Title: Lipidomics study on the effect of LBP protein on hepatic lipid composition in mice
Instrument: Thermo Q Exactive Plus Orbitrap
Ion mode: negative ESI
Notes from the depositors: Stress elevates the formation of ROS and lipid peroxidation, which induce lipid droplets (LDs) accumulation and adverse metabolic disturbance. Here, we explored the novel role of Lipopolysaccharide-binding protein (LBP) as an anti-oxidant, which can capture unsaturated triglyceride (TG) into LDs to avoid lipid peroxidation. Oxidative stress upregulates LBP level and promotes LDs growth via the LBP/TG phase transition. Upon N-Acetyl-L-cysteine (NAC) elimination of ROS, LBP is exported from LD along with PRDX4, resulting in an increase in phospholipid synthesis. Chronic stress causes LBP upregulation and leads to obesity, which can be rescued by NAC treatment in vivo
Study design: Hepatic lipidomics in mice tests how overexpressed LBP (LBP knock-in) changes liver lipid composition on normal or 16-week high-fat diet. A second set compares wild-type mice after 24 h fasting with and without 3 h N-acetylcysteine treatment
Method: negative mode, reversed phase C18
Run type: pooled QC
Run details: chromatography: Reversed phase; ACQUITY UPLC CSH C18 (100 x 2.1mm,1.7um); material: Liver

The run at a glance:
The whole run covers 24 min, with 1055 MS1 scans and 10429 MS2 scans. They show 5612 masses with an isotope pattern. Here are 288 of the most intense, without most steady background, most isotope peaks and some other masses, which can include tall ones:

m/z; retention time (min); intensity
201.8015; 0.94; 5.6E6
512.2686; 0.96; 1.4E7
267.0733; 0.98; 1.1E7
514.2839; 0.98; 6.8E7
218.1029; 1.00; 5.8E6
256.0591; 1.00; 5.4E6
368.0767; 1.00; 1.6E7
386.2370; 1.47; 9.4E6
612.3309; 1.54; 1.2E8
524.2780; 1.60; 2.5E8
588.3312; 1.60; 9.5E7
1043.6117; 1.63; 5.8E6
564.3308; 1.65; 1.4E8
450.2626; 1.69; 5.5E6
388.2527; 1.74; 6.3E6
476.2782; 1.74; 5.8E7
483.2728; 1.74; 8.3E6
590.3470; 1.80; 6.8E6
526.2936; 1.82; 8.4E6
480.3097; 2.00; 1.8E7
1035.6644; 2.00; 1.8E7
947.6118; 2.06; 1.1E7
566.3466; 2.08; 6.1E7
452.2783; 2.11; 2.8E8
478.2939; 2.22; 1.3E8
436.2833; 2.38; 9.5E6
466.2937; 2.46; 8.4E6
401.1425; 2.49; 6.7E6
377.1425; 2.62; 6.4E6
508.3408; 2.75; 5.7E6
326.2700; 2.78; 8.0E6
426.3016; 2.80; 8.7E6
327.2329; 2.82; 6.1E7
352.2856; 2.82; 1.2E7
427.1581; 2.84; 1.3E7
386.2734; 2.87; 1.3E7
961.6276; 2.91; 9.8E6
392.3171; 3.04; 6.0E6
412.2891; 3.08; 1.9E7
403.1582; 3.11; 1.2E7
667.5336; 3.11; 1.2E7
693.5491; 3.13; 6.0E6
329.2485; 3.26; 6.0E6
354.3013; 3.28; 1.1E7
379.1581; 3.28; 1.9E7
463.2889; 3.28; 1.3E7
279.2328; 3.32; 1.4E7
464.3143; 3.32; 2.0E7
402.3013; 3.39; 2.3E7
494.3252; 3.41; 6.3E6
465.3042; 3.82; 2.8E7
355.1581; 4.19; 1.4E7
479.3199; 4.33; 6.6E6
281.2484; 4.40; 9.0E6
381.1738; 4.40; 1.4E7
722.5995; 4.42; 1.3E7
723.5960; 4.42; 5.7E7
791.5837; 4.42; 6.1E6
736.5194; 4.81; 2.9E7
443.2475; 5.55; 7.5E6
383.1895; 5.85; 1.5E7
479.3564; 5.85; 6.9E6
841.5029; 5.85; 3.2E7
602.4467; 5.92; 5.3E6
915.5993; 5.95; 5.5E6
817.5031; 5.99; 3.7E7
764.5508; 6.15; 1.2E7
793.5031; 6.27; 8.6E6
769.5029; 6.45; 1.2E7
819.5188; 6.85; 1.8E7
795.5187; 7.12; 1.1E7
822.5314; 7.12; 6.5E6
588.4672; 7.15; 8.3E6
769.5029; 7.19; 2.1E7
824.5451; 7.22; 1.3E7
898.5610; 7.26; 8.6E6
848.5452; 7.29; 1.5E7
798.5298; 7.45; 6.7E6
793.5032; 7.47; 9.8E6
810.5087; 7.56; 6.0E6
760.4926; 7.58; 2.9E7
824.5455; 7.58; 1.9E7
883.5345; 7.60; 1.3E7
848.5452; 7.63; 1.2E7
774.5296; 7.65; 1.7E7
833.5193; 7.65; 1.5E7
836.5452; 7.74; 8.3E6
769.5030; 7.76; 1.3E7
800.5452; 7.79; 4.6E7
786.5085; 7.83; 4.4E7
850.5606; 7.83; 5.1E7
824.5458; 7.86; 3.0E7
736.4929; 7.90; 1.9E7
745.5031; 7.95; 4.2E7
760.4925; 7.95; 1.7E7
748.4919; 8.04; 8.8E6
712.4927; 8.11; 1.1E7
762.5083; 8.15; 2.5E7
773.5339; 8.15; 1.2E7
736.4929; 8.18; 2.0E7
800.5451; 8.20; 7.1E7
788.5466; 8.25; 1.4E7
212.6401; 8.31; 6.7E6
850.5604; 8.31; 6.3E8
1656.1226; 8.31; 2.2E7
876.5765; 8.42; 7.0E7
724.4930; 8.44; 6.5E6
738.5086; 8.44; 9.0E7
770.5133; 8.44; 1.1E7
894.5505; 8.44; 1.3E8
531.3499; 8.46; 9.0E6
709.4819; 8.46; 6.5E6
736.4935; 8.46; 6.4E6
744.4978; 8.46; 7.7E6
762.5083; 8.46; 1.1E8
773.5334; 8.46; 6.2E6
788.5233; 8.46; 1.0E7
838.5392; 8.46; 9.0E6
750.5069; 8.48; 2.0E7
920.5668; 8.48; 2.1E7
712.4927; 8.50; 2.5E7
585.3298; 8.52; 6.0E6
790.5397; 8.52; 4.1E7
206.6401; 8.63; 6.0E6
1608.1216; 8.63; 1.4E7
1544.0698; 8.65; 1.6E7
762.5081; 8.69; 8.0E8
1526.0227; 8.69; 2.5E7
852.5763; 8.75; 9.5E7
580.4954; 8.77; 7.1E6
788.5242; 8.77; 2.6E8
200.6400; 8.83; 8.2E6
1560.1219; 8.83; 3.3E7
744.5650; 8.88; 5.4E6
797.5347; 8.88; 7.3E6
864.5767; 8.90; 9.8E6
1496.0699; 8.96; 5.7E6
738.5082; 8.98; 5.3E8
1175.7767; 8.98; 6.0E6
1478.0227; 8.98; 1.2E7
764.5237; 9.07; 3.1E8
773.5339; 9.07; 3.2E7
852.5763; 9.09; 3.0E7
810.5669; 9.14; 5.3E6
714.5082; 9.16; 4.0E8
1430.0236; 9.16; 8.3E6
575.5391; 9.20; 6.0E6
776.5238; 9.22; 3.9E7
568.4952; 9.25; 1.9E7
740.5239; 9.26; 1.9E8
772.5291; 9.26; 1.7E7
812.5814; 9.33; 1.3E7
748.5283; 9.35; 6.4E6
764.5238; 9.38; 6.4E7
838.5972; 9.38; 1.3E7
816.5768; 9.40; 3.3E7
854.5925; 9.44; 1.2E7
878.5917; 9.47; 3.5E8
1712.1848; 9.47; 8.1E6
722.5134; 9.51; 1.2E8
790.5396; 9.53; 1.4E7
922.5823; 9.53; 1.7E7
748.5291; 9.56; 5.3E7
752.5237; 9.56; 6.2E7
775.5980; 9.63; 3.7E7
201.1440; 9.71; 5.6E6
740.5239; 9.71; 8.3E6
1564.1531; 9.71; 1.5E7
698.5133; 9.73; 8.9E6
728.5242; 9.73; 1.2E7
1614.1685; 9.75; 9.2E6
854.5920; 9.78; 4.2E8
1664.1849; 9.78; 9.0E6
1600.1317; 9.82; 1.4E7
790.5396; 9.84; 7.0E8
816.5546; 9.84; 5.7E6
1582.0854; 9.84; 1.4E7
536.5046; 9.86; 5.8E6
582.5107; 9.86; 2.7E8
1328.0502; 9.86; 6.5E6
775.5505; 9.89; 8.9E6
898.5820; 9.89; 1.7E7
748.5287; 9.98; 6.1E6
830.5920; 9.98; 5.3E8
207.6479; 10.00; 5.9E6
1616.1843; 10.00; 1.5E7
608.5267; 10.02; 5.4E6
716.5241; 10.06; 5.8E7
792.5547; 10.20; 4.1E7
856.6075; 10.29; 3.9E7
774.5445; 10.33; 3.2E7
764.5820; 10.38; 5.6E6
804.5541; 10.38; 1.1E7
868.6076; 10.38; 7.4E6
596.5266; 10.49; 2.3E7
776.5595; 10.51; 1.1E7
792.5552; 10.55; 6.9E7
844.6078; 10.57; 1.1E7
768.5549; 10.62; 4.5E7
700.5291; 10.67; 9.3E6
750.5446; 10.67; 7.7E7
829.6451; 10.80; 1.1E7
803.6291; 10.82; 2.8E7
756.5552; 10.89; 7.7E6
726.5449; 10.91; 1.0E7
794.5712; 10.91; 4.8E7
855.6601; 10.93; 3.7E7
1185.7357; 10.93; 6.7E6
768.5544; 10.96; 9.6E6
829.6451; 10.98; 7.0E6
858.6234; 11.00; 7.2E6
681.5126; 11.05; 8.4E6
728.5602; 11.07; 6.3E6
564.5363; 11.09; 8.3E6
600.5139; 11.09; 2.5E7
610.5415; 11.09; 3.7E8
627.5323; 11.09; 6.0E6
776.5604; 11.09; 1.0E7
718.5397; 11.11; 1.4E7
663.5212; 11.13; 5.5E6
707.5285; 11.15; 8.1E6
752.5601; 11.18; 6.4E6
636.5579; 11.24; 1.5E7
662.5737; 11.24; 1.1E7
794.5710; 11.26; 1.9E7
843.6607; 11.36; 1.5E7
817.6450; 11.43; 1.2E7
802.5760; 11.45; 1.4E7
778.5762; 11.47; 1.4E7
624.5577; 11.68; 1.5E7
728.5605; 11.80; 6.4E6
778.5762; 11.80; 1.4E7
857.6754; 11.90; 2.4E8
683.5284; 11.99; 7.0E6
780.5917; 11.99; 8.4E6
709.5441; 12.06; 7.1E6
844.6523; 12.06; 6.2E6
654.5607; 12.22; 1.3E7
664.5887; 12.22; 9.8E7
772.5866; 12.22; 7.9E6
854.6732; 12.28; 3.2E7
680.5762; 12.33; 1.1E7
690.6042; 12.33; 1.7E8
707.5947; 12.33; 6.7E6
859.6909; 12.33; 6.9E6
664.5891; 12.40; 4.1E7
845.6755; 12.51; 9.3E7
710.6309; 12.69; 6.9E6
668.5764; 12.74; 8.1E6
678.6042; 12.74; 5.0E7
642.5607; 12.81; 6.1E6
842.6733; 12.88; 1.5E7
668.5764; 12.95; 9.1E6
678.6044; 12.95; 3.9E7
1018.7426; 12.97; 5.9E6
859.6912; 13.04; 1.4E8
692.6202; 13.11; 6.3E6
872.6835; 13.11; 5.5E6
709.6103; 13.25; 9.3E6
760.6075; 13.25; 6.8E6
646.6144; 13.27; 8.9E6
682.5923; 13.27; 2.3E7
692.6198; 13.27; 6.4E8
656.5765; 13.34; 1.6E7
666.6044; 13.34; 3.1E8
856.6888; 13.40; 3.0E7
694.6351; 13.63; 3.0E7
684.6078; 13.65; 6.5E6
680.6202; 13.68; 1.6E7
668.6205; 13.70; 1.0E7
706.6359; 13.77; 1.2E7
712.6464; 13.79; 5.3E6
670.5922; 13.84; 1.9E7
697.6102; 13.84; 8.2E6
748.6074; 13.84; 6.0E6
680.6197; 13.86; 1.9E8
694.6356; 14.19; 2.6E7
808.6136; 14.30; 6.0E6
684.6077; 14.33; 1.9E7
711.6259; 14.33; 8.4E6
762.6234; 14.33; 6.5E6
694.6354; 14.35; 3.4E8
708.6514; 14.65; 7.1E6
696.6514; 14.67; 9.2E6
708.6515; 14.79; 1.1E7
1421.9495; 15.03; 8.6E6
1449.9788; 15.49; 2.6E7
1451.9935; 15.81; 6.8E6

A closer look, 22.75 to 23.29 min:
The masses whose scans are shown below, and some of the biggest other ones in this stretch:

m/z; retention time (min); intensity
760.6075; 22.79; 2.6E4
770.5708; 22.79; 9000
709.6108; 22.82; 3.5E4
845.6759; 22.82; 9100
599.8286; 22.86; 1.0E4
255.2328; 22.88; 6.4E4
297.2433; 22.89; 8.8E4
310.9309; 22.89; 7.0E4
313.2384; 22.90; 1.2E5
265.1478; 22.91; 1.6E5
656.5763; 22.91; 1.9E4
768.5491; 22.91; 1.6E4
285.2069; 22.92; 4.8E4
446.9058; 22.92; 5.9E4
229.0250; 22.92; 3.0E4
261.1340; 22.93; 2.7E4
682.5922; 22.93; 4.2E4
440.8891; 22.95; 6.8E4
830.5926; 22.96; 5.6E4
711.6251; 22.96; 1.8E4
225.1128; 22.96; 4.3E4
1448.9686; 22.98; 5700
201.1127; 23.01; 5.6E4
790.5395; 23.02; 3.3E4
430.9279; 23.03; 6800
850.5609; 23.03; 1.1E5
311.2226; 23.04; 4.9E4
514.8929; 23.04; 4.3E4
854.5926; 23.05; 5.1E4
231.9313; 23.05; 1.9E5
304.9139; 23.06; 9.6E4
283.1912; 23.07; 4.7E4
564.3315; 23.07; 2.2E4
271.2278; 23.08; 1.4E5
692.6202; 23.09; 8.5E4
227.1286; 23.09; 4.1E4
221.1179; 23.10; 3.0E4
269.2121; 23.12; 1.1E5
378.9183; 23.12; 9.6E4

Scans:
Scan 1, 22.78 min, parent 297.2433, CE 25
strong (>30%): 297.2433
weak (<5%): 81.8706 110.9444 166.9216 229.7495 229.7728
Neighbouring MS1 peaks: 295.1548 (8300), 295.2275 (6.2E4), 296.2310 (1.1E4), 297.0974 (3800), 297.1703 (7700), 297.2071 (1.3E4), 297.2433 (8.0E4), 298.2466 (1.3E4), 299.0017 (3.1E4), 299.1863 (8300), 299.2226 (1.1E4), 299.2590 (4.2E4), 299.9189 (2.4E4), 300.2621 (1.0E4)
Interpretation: Likely inorganic or metal-containing ion. This scan alone may not settle the call. (p = 0.78)

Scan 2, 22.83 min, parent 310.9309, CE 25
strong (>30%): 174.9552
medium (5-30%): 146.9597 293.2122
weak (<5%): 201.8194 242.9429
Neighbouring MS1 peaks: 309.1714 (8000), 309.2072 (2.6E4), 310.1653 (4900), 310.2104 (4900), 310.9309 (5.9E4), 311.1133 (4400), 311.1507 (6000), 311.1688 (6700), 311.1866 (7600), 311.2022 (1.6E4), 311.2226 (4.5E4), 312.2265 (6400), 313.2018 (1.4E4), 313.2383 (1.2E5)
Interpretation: Likely inorganic or metal-containing ion. (p = 0.80) The spectrum may be mixed.

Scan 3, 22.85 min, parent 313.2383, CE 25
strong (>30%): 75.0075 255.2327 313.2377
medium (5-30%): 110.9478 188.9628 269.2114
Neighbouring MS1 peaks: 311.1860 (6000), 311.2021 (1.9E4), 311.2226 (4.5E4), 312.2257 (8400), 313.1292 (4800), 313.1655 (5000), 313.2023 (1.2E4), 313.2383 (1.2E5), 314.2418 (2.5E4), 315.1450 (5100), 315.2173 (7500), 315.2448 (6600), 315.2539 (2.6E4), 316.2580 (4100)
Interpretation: Ion C18H33O4-, likely [M-H]- of C18H34O4; structure open.

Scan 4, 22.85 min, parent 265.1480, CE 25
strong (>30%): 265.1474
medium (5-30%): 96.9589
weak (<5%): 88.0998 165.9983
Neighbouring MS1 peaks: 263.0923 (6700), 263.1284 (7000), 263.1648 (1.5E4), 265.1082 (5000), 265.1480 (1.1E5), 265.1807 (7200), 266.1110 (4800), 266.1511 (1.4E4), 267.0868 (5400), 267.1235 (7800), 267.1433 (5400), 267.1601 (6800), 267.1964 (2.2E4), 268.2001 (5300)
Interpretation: Best ion formula, uncertain: C12H25O4S-.

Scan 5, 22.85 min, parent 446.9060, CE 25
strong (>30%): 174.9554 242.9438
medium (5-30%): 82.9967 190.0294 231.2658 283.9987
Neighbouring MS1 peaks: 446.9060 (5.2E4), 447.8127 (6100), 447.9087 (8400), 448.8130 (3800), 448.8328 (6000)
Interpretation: Likely inorganic or metal-containing ion. This scan alone may not settle the call. (p = 0.78)

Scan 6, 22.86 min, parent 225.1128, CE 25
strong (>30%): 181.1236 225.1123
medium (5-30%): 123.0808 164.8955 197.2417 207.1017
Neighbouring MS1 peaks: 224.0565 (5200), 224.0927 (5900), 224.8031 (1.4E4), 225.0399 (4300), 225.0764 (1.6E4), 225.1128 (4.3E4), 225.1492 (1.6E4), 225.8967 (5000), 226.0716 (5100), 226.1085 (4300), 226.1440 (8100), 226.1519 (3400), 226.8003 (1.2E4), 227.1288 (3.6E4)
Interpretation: Best ion formula, uncertain: C12H17O4-. (p = 0.59) The spectrum may be mixed.
Peak formulas, by exact mass:
  m/z 123.0808 C8H11O-
  m/z 181.1236 C11H17O2- (CO2 lost)
  m/z 207.1017 C12H15O3- (H2O lost)
  m/z 225.1123 C12H17O4- precursor

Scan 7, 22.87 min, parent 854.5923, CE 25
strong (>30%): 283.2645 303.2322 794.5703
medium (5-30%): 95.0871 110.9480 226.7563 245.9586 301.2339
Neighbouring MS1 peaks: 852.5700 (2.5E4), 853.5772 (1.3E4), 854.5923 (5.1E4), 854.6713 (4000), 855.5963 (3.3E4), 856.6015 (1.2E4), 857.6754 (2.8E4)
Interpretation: PC 18:0_20:4, C46H84NO8P, [M+HCOO]-; phosphatidylcholine by its class-specific fragments.
Peak formulas, by exact mass:
  m/z 95.0871 C7H11-
  m/z 283.2645 C18H35O2-
  m/z 303.2322 C20H31O2-
  m/z 794.5703 C45H81NO8P- (C2H4O2 lost)

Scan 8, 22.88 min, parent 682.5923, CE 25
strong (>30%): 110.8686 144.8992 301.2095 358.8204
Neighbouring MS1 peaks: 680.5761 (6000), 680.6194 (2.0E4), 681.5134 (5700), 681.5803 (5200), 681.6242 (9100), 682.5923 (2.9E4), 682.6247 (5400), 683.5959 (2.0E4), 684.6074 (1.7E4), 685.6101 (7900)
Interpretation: Likely inorganic or metal-containing ion. (p = 0.65)

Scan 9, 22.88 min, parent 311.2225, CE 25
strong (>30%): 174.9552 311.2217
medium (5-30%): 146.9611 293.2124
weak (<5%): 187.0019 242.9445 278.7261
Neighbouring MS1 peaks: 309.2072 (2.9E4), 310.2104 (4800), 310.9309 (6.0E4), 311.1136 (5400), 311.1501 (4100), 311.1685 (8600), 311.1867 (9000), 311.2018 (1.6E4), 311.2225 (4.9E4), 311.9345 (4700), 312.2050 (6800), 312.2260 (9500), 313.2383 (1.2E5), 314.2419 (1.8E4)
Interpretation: Best ion formula, uncertain: C18H31O4-. Much of the strong signal is not assigned to this ion. The spectrum may be mixed.

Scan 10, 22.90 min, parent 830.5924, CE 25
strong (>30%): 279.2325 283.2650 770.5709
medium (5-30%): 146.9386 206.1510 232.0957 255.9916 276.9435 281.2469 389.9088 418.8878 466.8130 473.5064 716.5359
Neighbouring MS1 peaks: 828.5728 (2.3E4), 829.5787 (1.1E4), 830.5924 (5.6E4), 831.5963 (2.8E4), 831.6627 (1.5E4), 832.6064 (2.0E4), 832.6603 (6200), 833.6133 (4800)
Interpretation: phosphatidylcholine; PC 18:0_18:2; C44H84NO8P; [M+HCOO]-.
Peak formulas, by exact mass:
  m/z 232.0957 C6H19NO6P-
  m/z 279.2325 C18H31O2-
  m/z 283.2650 C18H35O2-
  m/z 770.5709 C43H81NO8P- (C2H4O2 lost)

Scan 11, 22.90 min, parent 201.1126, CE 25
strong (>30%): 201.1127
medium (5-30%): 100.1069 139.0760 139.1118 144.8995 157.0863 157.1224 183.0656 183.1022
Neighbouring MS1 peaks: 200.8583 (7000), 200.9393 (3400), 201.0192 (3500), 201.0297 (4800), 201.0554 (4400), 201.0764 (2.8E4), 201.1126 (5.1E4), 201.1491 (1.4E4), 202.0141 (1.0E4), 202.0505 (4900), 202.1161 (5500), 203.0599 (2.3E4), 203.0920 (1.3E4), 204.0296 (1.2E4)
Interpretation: [M-H]- of C10H18O4; a weak lead is Sebacic acid, O=C(O)CCCCCCCCC(=O)O or something close to it. (p = 0.67) The spectrum may be mixed.
Candidates for C10H18O4 [M-H]-, with the chance of each:
  Sebacic acid, O=C(O)CCCCCCCCC(=O)O 34%
  other 66%
Peak formulas, by exact mass:
  m/z 139.0760 C8H11O2- (C2H6O2 lost)
  m/z 139.1118 C9H15O- (CH2O3 lost)
  m/z 157.0863 C8H13O3- (C2H4O lost)
  m/z 157.1224 C9H17O2- (CO2 lost)
  m/z 183.1022 C10H15O3- (H2O lost)
  m/z 201.1127 C10H17O4- precursor

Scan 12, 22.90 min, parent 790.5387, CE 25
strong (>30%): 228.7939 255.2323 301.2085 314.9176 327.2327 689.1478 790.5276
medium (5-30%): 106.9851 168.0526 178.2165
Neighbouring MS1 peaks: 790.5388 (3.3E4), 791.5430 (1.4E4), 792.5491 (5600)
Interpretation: Ion C45H77NO8P-, likely [M-H]- of C45H78NO8P; structure open. (p = 0.93). Likely class: Glycerophospholipids. This scan alone may not settle the call.
Peak formulas, by exact mass:
  m/z 255.2323 C16H31O2-
  m/z 327.2327 C22H31O2-

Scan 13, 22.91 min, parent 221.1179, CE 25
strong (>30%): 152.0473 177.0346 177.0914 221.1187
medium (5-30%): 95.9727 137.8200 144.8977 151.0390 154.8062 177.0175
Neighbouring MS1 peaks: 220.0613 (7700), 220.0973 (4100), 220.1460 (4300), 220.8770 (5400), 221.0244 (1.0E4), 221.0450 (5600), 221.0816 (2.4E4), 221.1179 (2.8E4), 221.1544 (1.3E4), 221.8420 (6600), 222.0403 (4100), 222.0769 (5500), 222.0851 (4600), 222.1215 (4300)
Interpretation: Best ion formula, uncertain: C13H17O3-. This scan alone may not settle the call. The spectrum may be mixed.

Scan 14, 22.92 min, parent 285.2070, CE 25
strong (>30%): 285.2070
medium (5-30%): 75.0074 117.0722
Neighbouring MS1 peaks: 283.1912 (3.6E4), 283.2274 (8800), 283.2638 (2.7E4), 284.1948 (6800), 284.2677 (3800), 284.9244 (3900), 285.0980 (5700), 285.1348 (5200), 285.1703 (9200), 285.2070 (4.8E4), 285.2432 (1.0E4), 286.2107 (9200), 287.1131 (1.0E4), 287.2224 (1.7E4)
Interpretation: Best ion formula, uncertain: C16H29O4-. This scan alone may not settle the call.

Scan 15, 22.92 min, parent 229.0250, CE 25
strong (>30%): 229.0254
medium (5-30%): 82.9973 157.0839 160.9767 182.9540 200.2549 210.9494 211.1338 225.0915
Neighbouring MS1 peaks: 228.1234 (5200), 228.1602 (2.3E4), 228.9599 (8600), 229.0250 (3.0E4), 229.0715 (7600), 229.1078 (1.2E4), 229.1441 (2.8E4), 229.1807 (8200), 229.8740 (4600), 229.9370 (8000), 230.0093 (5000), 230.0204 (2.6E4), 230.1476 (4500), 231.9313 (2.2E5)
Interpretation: Likely inorganic or metal-containing ion. This scan alone may not settle the call. (p = 0.78) The spectrum may be mixed.

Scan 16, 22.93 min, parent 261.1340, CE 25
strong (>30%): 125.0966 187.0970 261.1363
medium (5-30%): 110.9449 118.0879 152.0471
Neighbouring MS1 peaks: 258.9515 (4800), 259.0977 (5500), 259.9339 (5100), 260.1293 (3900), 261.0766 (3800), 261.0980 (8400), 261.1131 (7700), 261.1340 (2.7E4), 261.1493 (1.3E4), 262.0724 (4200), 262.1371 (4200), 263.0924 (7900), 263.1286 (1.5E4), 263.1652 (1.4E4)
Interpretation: Best ion formula, uncertain: C12H21O6-. (p = 0.74) Likely class: Hydroxy acids and derivatives. The spectrum may be mixed.
Peak formulas, by exact mass:
  m/z 125.0966 C8H13O-
  m/z 187.0970 C9H15O4- (C3H6O2 lost)
  m/z 261.1363 C12H21O6- precursor

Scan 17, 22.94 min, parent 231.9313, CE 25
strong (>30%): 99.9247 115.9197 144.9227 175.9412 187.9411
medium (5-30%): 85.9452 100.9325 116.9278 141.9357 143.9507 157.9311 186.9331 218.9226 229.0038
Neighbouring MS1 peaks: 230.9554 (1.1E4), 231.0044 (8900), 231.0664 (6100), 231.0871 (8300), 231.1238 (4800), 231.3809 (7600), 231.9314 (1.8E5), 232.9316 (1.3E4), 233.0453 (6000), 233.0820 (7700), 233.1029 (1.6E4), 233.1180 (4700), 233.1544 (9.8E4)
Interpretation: Likely inorganic or metal-containing ion. (p = 0.80)

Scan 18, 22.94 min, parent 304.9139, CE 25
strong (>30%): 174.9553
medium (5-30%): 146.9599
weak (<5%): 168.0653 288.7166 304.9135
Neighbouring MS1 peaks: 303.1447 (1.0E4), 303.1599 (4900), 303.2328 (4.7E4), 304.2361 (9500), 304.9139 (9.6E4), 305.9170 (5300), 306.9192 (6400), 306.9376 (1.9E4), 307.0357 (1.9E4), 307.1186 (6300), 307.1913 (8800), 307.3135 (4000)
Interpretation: Likely inorganic or metal-containing ion. (p = 0.65)

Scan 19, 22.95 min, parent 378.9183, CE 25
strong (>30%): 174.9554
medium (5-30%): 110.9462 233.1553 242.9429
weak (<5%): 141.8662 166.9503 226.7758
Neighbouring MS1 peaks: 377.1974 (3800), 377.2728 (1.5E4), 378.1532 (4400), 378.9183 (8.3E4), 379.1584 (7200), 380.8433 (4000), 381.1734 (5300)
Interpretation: Likely inorganic or metal-containing ion. This scan alone may not settle the call. (p = 0.78)

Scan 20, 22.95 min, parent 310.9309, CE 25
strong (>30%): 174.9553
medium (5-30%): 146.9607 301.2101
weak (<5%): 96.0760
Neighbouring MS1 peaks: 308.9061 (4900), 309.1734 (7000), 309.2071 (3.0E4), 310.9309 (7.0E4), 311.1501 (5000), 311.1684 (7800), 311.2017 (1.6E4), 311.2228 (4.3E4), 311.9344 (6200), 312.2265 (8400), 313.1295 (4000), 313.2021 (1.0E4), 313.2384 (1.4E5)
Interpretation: Likely inorganic or metal-containing ion. (p = 0.65) The spectrum may be mixed.

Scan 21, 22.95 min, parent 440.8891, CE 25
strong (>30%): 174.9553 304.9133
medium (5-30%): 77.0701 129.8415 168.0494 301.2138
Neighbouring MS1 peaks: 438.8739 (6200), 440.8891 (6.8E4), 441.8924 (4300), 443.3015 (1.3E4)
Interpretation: Likely inorganic or metal-containing ion. This scan alone may not settle the call. (p = 0.78)

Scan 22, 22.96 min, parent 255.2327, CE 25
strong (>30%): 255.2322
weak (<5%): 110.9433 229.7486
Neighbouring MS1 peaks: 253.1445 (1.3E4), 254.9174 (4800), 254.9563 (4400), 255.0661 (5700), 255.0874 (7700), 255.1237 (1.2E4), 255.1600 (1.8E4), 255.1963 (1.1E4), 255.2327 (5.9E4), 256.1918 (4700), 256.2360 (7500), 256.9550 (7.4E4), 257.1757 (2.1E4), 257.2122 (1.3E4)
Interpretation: Composition C16H31O2-; not identified further. May be an in-source fragment. The spectrum may be mixed.

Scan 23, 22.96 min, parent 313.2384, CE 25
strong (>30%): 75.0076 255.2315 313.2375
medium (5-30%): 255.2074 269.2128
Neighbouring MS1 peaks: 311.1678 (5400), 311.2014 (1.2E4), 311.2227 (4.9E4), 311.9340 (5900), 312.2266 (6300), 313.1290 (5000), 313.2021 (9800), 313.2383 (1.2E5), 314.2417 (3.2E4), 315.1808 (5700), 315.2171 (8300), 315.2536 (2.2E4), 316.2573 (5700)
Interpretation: Ion C18H33O4-, likely [M-H]- of C18H34O4; structure open.

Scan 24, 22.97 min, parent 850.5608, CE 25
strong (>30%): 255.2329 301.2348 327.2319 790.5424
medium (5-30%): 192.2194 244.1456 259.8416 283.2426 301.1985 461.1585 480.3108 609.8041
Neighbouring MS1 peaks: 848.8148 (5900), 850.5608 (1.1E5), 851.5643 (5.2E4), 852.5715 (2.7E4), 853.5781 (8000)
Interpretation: PC 16:0_22:6, C46H80NO8P, [M+HCOO]-; phosphatidylcholine by its class-specific fragments.
Peak formulas, by exact mass:
  m/z 255.2329 C16H31O2-
  m/z 283.2426 C21H31-
  m/z 327.2319 C22H31O2-
  m/z 461.1585 C20H30O10P-
  m/z 480.3108 C30H42NO4-

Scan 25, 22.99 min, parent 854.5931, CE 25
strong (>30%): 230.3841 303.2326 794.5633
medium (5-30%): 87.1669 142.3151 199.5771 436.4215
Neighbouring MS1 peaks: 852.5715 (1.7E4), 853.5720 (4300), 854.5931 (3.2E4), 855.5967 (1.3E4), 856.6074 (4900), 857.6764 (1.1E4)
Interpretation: Best ion formula, uncertain: C47H85NO10P-.

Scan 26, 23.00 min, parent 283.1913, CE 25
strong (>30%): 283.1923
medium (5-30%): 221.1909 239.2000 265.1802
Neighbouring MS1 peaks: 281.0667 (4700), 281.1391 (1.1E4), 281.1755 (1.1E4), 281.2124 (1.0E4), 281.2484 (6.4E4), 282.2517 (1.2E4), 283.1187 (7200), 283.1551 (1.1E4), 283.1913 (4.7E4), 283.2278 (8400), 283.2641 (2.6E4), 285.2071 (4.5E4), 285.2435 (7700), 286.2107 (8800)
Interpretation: Ion C16H27O4-, likely [M-H]- of C16H28O4; structure open. (p = 0.99) Likely class: Fatty Acyls. The spectrum may be mixed.
Peak formulas, by exact mass:
  m/z 221.1909 C15H25O- (CH2O3 lost)
  m/z 265.1802 C16H25O3- (H2O lost)
  m/z 283.1923 C16H27O4- precursor

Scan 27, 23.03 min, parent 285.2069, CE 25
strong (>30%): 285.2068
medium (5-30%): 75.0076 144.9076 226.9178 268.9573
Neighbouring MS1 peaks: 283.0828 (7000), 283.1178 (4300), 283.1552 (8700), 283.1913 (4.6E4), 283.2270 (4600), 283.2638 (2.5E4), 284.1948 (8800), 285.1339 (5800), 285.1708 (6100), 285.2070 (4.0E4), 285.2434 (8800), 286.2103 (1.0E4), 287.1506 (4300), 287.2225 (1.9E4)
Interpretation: Best ion formula, uncertain: C16H29O4-.

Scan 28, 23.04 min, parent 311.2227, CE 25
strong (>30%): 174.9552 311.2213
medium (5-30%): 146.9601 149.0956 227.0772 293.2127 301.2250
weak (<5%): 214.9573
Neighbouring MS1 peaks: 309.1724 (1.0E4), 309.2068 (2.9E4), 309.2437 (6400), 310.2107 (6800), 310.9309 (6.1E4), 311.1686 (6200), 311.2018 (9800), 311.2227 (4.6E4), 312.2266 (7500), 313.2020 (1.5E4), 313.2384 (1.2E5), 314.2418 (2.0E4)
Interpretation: Best ion formula, uncertain: C18H31O4-. Much of the strong signal is not assigned to this ion. The spectrum may be mixed.

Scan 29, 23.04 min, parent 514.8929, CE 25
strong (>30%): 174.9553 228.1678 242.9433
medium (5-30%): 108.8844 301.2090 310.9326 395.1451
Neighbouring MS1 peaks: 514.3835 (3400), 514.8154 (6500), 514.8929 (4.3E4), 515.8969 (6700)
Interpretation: Likely inorganic or metal-containing ion. (p = 0.80)

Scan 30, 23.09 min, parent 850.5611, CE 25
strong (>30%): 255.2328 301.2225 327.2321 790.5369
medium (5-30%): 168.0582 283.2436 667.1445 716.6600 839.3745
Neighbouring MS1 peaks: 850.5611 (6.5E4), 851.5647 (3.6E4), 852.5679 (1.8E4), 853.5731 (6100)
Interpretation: [M+HCOO]- of PC 16:0_22:6, C46H80NO8P (rule-based lipid annotation).
Peak formulas, by exact mass:
  m/z 255.2328 C16H31O2-
  m/z 283.2436 C21H31-
  m/z 327.2321 C22H31O2-
  m/z 790.5369 C45H77NO8P- (C2H4O2 lost)

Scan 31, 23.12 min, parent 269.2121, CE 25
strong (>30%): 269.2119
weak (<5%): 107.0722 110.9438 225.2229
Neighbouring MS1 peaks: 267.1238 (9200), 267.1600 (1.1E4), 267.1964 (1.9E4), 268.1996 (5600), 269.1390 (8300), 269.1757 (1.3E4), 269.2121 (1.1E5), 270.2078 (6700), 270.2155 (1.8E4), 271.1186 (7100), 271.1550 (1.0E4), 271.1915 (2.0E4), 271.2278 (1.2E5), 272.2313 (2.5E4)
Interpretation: Composition C16H29O3-; not identified further. (p = 0.92).
Peak formulas, by exact mass:
  m/z 107.0722 C4H11O3-
  m/z 225.2229 C15H29O- (CO2 lost)
  m/z 269.2119 C16H29O3- precursor

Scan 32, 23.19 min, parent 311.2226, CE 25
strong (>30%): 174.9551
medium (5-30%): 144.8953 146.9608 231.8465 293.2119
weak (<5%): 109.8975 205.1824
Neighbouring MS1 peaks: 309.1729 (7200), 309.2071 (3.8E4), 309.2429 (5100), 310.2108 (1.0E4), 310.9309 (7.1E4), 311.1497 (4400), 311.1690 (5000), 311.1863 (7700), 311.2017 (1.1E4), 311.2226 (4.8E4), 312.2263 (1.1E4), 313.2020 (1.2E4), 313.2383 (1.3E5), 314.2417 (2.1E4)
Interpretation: Best ion formula, uncertain: C18H31O4-. Much of the strong signal is not assigned to this ion. The spectrum may be mixed.

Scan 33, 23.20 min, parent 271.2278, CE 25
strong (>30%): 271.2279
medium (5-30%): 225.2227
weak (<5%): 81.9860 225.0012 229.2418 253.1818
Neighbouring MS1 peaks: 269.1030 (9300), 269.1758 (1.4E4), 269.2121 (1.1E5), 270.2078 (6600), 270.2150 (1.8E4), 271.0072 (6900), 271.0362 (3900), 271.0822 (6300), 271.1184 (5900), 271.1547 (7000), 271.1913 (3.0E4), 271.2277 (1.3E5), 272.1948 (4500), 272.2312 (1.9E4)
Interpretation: Composition C16H31O3-; not identified further.

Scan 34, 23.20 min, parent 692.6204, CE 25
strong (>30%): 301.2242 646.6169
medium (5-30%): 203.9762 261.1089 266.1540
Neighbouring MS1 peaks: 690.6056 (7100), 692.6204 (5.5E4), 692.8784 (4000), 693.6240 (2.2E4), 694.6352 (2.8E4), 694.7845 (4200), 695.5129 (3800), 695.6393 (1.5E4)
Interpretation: Best ion formula, uncertain: C43H82NO5-.

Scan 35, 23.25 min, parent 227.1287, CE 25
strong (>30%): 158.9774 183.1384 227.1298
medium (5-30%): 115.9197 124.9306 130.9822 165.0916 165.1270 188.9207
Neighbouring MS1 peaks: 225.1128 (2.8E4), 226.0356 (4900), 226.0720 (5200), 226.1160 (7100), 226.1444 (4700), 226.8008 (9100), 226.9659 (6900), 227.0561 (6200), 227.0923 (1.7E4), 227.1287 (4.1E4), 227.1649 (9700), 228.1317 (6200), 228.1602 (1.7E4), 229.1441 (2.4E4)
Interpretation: A weak lead: FA 12:2;O2, C12H20O4, [M-H]-. The spectrum may be mixed.

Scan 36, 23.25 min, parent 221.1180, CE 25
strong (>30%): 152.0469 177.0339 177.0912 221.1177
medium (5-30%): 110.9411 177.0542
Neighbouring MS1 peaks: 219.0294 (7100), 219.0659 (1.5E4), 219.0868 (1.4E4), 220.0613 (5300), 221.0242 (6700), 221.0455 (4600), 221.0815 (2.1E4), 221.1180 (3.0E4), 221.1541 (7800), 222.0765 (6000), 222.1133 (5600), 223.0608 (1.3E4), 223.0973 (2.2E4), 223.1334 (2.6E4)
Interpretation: Best ion formula, uncertain: C13H17O3-. This scan alone may not settle the call. (p = 0.77) The spectrum may be mixed.
Peak formulas, by exact mass:
  m/z 152.0469 C8H8O3-•
  m/z 177.0912 C11H13O2- (C2H4O lost)
  m/z 221.1177 C13H17O3- precursor

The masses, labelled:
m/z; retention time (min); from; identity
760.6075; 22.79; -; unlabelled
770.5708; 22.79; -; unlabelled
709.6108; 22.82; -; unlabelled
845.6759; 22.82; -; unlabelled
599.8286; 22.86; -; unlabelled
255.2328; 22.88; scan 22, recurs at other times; probably C16H31O2- (the spectrum may be mixed) (perhaps background, or a peak's tail)
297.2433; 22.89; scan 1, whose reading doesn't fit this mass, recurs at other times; unlabelled (perhaps background, or a peak's tail)
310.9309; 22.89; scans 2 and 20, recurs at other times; probably an inorganic or metal-containing ion (perhaps background, or a peak's tail)
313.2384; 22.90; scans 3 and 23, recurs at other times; probably C18H34O4 [M-H]- (perhaps background, or a peak's tail)
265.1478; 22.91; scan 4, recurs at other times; tentatively C12H25O4S- (perhaps background, or a peak's tail)
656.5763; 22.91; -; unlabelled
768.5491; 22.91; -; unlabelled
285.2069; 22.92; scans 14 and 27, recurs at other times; tentatively C16H29O4- (perhaps background, or a peak's tail)
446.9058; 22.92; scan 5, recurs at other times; probably an inorganic or metal-containing ion (perhaps background, or a peak's tail)
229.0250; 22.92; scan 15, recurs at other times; probably an inorganic or metal-containing ion (perhaps background, or a peak's tail)
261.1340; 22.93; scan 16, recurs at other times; tentatively C12H21O6- (the spectrum may be mixed) (perhaps background, or a peak's tail)
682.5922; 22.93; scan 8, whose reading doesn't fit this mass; unlabelled
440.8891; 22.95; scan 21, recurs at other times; probably an inorganic or metal-containing ion (perhaps background, or a peak's tail)
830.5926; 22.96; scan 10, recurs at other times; PC 18:0_18:2, C44H84NO8P [M+HCOO]- (perhaps background, or a peak's tail)
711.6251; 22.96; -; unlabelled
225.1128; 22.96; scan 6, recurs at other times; tentatively C12H17O4- (the spectrum may be mixed) (perhaps background, or a peak's tail)
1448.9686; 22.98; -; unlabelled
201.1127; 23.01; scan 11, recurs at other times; tentatively Sebacic acid or an isomer, C10H18O4 [M-H]- (the spectrum may be mixed) (perhaps background, or a peak's tail)
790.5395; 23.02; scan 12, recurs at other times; probably C45H78NO8P [M-H]- (perhaps background, or a peak's tail)
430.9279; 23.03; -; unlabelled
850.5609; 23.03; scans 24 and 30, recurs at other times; PC 16:0_22:6, C46H80NO8P [M+HCOO]- (perhaps background, or a peak's tail)
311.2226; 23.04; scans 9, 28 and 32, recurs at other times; tentatively C18H31O4- (the spectrum may be mixed) (perhaps background, or a peak's tail)
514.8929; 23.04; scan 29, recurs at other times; probably an inorganic or metal-containing ion (perhaps background, or a peak's tail)
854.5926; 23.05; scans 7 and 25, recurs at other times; PC 18:0_20:4, C46H84NO8P [M+HCOO]- (perhaps background, or a peak's tail)
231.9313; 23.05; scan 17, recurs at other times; probably an inorganic or metal-containing ion (perhaps background, or a peak's tail)
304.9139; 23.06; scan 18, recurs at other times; probably an inorganic or metal-containing ion (perhaps background, or a peak's tail)
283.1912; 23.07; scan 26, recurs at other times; probably C16H28O4 [M-H]- (the spectrum may be mixed) (perhaps background, or a peak's tail)
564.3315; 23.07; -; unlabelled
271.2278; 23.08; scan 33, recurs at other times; probably C16H31O3- (perhaps background, or a peak's tail)
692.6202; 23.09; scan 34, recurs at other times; tentatively C43H82NO5- (perhaps background, or a peak's tail)
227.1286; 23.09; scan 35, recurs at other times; tentatively FA 12:2;O2, C12H20O4 [M-H]- (the spectrum may be mixed) (perhaps background, or a peak's tail)
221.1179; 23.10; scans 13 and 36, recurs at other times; tentatively C13H17O3- (the spectrum may be mixed) (perhaps background, or a peak's tail)
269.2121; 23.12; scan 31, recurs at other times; C16H29O3- (perhaps background, or a peak's tail)
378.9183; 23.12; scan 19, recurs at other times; probably an inorganic or metal-containing ion (perhaps background, or a peak's tail)